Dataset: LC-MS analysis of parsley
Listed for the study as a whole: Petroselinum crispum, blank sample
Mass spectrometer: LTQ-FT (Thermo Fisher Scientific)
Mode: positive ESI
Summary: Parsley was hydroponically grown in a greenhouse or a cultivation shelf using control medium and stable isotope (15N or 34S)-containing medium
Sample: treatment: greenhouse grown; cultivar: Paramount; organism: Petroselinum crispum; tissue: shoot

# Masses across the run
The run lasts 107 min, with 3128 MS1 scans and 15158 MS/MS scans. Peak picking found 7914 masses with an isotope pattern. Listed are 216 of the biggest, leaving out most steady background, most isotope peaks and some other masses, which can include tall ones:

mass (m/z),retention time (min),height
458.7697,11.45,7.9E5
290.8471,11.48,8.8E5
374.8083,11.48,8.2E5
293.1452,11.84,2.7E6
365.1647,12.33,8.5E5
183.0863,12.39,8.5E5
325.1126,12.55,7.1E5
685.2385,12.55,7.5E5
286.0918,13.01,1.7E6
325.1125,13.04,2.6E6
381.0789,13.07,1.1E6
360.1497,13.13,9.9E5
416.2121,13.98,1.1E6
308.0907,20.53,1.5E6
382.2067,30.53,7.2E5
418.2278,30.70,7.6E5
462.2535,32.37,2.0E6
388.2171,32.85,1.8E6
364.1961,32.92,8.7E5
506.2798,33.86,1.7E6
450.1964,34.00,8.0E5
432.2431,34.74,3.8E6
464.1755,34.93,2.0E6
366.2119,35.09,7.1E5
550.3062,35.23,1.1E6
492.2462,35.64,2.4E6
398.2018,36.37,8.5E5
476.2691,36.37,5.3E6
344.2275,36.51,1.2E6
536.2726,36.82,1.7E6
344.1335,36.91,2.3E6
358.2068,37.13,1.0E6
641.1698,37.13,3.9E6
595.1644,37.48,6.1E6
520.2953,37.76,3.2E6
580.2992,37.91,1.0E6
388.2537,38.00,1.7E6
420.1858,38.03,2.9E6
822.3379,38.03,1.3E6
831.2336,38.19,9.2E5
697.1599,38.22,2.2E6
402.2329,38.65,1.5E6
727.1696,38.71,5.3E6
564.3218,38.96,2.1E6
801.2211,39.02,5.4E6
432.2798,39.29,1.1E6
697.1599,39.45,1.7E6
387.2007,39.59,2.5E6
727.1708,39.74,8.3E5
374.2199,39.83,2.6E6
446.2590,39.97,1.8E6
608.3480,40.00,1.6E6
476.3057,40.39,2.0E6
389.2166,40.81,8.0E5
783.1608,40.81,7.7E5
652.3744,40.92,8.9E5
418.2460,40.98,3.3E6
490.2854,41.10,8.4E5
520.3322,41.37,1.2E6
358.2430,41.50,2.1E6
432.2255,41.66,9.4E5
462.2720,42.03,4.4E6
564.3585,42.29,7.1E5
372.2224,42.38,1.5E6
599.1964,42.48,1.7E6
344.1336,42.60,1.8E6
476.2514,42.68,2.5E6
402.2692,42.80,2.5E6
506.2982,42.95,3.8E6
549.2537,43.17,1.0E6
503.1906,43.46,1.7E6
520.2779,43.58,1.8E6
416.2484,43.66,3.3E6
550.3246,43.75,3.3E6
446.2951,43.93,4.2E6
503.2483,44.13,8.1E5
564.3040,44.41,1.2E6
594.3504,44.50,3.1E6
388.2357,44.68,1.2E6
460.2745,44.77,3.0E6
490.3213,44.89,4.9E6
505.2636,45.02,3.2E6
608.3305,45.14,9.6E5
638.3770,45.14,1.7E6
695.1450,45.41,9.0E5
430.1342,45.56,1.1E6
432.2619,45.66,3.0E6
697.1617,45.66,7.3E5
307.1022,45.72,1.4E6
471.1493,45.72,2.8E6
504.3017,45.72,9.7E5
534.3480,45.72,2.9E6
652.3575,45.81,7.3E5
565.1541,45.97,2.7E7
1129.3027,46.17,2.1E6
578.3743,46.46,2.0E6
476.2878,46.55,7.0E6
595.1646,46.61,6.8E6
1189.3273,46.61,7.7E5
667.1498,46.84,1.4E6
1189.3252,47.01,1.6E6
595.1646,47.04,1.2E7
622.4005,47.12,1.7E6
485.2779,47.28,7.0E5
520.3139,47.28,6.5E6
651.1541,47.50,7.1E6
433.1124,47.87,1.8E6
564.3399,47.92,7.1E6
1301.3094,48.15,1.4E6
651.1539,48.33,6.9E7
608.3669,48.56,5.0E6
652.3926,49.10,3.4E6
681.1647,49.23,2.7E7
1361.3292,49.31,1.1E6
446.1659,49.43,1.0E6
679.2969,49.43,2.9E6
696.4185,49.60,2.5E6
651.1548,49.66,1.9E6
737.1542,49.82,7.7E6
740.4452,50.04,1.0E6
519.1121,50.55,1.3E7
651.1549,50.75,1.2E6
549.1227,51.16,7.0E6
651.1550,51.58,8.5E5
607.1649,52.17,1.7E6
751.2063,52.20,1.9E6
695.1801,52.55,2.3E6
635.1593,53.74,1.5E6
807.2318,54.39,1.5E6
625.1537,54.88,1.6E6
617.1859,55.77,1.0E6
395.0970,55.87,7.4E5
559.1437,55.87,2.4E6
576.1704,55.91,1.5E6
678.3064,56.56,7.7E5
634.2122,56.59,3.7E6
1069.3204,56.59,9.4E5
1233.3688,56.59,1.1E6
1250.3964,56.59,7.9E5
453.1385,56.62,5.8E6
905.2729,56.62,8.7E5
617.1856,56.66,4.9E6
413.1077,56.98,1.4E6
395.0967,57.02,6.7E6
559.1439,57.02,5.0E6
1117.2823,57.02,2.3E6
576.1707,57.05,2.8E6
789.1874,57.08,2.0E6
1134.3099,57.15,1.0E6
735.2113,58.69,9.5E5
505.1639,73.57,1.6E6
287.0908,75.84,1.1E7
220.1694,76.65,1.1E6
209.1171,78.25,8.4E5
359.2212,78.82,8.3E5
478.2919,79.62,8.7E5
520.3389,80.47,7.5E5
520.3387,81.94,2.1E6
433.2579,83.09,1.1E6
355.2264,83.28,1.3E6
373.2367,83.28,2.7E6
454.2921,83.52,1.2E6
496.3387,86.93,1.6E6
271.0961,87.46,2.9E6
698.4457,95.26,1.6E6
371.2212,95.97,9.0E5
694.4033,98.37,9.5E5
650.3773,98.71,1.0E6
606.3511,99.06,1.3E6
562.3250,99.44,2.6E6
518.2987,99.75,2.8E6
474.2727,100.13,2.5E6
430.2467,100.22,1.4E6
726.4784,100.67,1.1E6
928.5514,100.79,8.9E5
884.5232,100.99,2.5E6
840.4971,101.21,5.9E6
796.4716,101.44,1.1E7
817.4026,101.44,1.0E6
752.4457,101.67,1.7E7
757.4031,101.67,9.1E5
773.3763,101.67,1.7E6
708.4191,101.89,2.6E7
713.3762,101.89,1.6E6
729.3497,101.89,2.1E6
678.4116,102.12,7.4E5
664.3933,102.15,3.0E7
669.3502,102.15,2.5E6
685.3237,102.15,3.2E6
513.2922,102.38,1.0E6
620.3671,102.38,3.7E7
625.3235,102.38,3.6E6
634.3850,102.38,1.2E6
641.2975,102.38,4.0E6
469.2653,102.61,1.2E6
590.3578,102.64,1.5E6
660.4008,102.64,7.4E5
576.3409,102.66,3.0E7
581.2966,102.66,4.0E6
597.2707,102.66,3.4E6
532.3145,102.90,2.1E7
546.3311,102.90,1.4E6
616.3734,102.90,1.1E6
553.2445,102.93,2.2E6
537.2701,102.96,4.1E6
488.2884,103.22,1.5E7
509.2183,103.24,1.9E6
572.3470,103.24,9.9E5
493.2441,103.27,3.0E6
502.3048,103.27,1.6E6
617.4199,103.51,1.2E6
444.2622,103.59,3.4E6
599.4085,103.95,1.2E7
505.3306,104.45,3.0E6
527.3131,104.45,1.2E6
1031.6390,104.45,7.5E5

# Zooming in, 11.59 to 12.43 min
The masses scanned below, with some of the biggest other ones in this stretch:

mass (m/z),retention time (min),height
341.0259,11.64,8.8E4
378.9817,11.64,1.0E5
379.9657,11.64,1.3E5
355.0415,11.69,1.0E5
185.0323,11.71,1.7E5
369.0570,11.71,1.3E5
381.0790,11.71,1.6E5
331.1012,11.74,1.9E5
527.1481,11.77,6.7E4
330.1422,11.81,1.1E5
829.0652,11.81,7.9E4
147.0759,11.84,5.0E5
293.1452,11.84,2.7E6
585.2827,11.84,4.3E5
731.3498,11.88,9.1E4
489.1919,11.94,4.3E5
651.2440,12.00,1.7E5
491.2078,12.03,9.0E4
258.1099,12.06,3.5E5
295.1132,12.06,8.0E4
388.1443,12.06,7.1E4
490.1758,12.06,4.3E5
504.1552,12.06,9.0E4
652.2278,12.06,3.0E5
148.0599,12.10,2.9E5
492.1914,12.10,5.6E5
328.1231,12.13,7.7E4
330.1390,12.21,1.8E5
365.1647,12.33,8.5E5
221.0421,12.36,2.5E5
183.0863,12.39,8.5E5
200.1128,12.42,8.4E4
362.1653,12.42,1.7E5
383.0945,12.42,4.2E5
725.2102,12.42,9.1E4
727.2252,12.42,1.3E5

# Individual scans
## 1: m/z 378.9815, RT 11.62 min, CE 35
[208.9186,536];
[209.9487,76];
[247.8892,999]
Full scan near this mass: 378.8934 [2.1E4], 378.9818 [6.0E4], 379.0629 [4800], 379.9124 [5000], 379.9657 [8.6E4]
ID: Reads as inorganic or metal-containing ion. Estimated probability 0.65.

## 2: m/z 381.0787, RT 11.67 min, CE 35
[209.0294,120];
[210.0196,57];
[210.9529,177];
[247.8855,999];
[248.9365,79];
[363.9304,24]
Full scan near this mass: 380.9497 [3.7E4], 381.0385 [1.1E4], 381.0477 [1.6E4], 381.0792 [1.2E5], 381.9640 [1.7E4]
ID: Reads as inorganic or metal-containing ion. Estimated probability 0.65.

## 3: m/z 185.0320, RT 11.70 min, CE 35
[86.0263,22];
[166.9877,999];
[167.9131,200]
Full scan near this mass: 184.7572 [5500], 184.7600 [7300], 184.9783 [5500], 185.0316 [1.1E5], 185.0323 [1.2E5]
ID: Reads as inorganic or metal-containing ion. A better scan would help confirm this. Estimated probability 0.78. The spectrum may be mixed.

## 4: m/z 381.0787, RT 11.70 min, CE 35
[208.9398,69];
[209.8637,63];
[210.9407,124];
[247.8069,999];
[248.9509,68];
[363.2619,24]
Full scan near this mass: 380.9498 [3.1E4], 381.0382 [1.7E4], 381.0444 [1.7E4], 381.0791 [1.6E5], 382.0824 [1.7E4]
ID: Reads as inorganic or metal-containing ion. Estimated probability 0.65.

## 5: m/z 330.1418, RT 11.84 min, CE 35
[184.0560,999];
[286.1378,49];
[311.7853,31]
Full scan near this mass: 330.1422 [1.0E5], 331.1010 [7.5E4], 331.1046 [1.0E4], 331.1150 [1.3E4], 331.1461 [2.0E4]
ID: Best formula C18H20FN3S as [M+H]+; not identified further.
Peaks:
184.0560 C12H7FN+ loss of C6H14N2S
286.1378 C16H20N3S+ loss of C2HF

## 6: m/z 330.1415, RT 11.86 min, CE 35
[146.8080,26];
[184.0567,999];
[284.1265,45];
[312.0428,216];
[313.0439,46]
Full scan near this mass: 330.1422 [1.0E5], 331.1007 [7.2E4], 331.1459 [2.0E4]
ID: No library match. Ranked ion formulas (unconfirmed): C18H18F2N3O+, score 0.28; C10H25N3O7P+, score 0.16.

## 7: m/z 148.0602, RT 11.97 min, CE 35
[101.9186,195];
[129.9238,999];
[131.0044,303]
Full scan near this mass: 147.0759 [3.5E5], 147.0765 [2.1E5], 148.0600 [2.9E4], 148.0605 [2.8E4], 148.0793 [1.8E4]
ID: Ion formula probably C5H10NO4+. Some main peaks are unassigned, so the spectrum may be mixed. The spectrum may be mixed.

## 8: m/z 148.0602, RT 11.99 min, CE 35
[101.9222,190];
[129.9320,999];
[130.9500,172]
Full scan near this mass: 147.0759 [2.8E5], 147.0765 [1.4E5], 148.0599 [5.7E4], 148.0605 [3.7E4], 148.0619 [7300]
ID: The ion is C5H10NO4+. Some main peaks are unassigned, so the spectrum may be mixed. The spectrum may be mixed.

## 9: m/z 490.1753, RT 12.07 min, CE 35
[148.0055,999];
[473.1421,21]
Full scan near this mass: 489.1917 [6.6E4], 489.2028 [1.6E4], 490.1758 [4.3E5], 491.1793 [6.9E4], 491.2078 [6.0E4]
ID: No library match. Ranked ion formulas (unconfirmed): C21H34NO8P2+, score 0.64; C20H33N3O7PS+, score 0.23. Top candidate: [M+H]+ of C21H33NO8P2.

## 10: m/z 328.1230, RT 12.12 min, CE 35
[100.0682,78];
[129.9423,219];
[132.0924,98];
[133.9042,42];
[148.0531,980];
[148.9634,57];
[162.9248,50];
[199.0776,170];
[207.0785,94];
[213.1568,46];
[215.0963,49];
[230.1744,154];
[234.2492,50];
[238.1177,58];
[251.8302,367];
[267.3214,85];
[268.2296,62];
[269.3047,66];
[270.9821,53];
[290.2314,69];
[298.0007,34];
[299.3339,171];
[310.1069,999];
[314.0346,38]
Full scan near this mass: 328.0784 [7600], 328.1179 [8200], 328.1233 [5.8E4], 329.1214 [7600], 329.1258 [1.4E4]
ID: Ion formula probably C17H24Cl2NO+. Some main peaks are unassigned, so the spectrum may be mixed.

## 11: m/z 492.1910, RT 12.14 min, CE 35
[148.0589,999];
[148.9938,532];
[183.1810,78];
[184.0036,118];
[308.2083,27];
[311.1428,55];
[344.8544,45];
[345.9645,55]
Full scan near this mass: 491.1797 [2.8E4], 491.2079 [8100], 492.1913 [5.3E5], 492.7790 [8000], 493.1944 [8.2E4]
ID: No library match. Ranked ion formulas (unconfirmed): C25H29F3N3O2S+, score 0.43.

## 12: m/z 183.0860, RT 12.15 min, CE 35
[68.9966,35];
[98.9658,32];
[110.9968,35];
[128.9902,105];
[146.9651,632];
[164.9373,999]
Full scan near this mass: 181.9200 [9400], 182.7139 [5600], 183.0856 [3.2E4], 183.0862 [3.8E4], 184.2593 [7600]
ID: Ion formula probably C6H15O6+. A better scan would help confirm this. Some main peaks are unassigned, so the spectrum may be mixed. The spectrum may be mixed.

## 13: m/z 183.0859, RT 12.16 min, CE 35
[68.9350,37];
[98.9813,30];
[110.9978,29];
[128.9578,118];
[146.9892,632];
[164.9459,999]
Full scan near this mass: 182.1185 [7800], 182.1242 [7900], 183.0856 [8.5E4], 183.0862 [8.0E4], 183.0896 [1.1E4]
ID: Ion formula probably C6H15O6+. A better scan would help confirm this. Some main peaks are unassigned, so the spectrum may be mixed. The spectrum may be mixed.

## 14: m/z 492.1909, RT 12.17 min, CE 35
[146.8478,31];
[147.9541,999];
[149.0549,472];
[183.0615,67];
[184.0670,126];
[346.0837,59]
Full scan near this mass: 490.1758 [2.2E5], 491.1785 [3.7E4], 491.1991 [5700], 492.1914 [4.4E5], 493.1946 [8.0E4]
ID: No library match. Formula: undetermined.

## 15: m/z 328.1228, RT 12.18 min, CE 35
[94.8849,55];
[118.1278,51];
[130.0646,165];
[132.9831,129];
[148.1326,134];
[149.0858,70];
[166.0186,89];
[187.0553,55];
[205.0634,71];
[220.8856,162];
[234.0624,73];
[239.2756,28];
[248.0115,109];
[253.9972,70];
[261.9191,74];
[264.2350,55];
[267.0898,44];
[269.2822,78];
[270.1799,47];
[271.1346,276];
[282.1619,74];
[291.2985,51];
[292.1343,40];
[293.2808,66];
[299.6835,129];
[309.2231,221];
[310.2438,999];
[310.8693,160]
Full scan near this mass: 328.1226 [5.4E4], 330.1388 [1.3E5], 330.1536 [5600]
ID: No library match. Formula: undetermined.

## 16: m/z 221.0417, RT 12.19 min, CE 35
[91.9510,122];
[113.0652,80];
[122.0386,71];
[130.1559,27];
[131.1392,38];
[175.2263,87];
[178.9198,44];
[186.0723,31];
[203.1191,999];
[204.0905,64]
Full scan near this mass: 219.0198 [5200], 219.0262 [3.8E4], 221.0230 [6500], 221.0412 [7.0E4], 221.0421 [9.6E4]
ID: Ion formula probably C6H14KO6+. Another ion of the same compound would help confirm this. Some main peaks are unassigned, so the spectrum may be mixed.

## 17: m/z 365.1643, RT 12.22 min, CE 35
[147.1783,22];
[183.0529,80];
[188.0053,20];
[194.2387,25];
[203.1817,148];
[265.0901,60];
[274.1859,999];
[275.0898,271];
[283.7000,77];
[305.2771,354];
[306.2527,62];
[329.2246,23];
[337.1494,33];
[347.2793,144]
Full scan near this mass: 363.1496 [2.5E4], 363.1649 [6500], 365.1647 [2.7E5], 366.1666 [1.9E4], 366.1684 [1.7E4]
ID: Ion formula probably C12H29O12+. Another ion of the same compound would help confirm this. Some main peaks are unassigned, so the spectrum may be mixed.

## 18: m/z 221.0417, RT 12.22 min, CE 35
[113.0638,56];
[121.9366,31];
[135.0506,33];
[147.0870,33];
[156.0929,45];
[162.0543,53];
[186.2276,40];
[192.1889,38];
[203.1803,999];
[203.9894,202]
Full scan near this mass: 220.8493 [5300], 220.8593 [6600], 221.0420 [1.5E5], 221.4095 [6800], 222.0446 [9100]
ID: Ion formula probably C6H14KO6+. Another ion of the same compound would help confirm this. Some main peaks are unassigned, so the spectrum may be mixed.

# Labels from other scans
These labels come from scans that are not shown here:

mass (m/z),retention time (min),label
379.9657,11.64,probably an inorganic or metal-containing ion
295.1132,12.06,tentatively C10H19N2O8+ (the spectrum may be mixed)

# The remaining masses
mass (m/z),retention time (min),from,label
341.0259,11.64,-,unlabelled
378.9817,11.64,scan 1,probably an inorganic or metal-containing ion
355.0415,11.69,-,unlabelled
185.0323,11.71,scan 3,probably an inorganic or metal-containing ion
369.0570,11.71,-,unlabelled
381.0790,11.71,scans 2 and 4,probably an inorganic or metal-containing ion
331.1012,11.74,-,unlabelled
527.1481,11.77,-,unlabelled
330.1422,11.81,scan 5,probably C18H20FN3S [M+H]+
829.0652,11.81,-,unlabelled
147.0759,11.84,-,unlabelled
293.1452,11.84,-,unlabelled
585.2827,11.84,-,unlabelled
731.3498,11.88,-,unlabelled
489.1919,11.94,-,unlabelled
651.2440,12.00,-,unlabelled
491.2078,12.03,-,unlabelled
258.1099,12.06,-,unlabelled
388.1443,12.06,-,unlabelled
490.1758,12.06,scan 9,unlabelled
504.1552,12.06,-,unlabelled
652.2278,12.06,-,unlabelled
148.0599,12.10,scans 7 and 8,tentatively C5H10NO4+ (the spectrum may be mixed)
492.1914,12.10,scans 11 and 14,unlabelled
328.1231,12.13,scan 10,tentatively C17H24Cl2NO+ (the spectrum may be mixed)
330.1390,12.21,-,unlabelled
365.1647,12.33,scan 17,tentatively C12H29O12+ (the spectrum may be mixed)
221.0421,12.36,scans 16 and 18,"tentatively C6H14KO6+ (the spectrum may be mixed), which with 183.0863 and 200.1128 fits [M+K]+ of C6H14O6"
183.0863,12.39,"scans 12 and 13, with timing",probably [M+H]+ of the molecule that gives 221.0421 (tentatively C6H14O6)
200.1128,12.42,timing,probably [M+NH4]+ of the molecule that gives 221.0421 (tentatively C6H14O6)
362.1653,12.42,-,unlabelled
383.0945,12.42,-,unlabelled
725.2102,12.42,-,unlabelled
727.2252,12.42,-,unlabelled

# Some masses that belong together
- At 12.36 min, 3 masses probably come from one molecule, C6H14O6: 221.0421 [M+K]+, 183.0863 [M+H]+ and 200.1128 [M+NH4]+.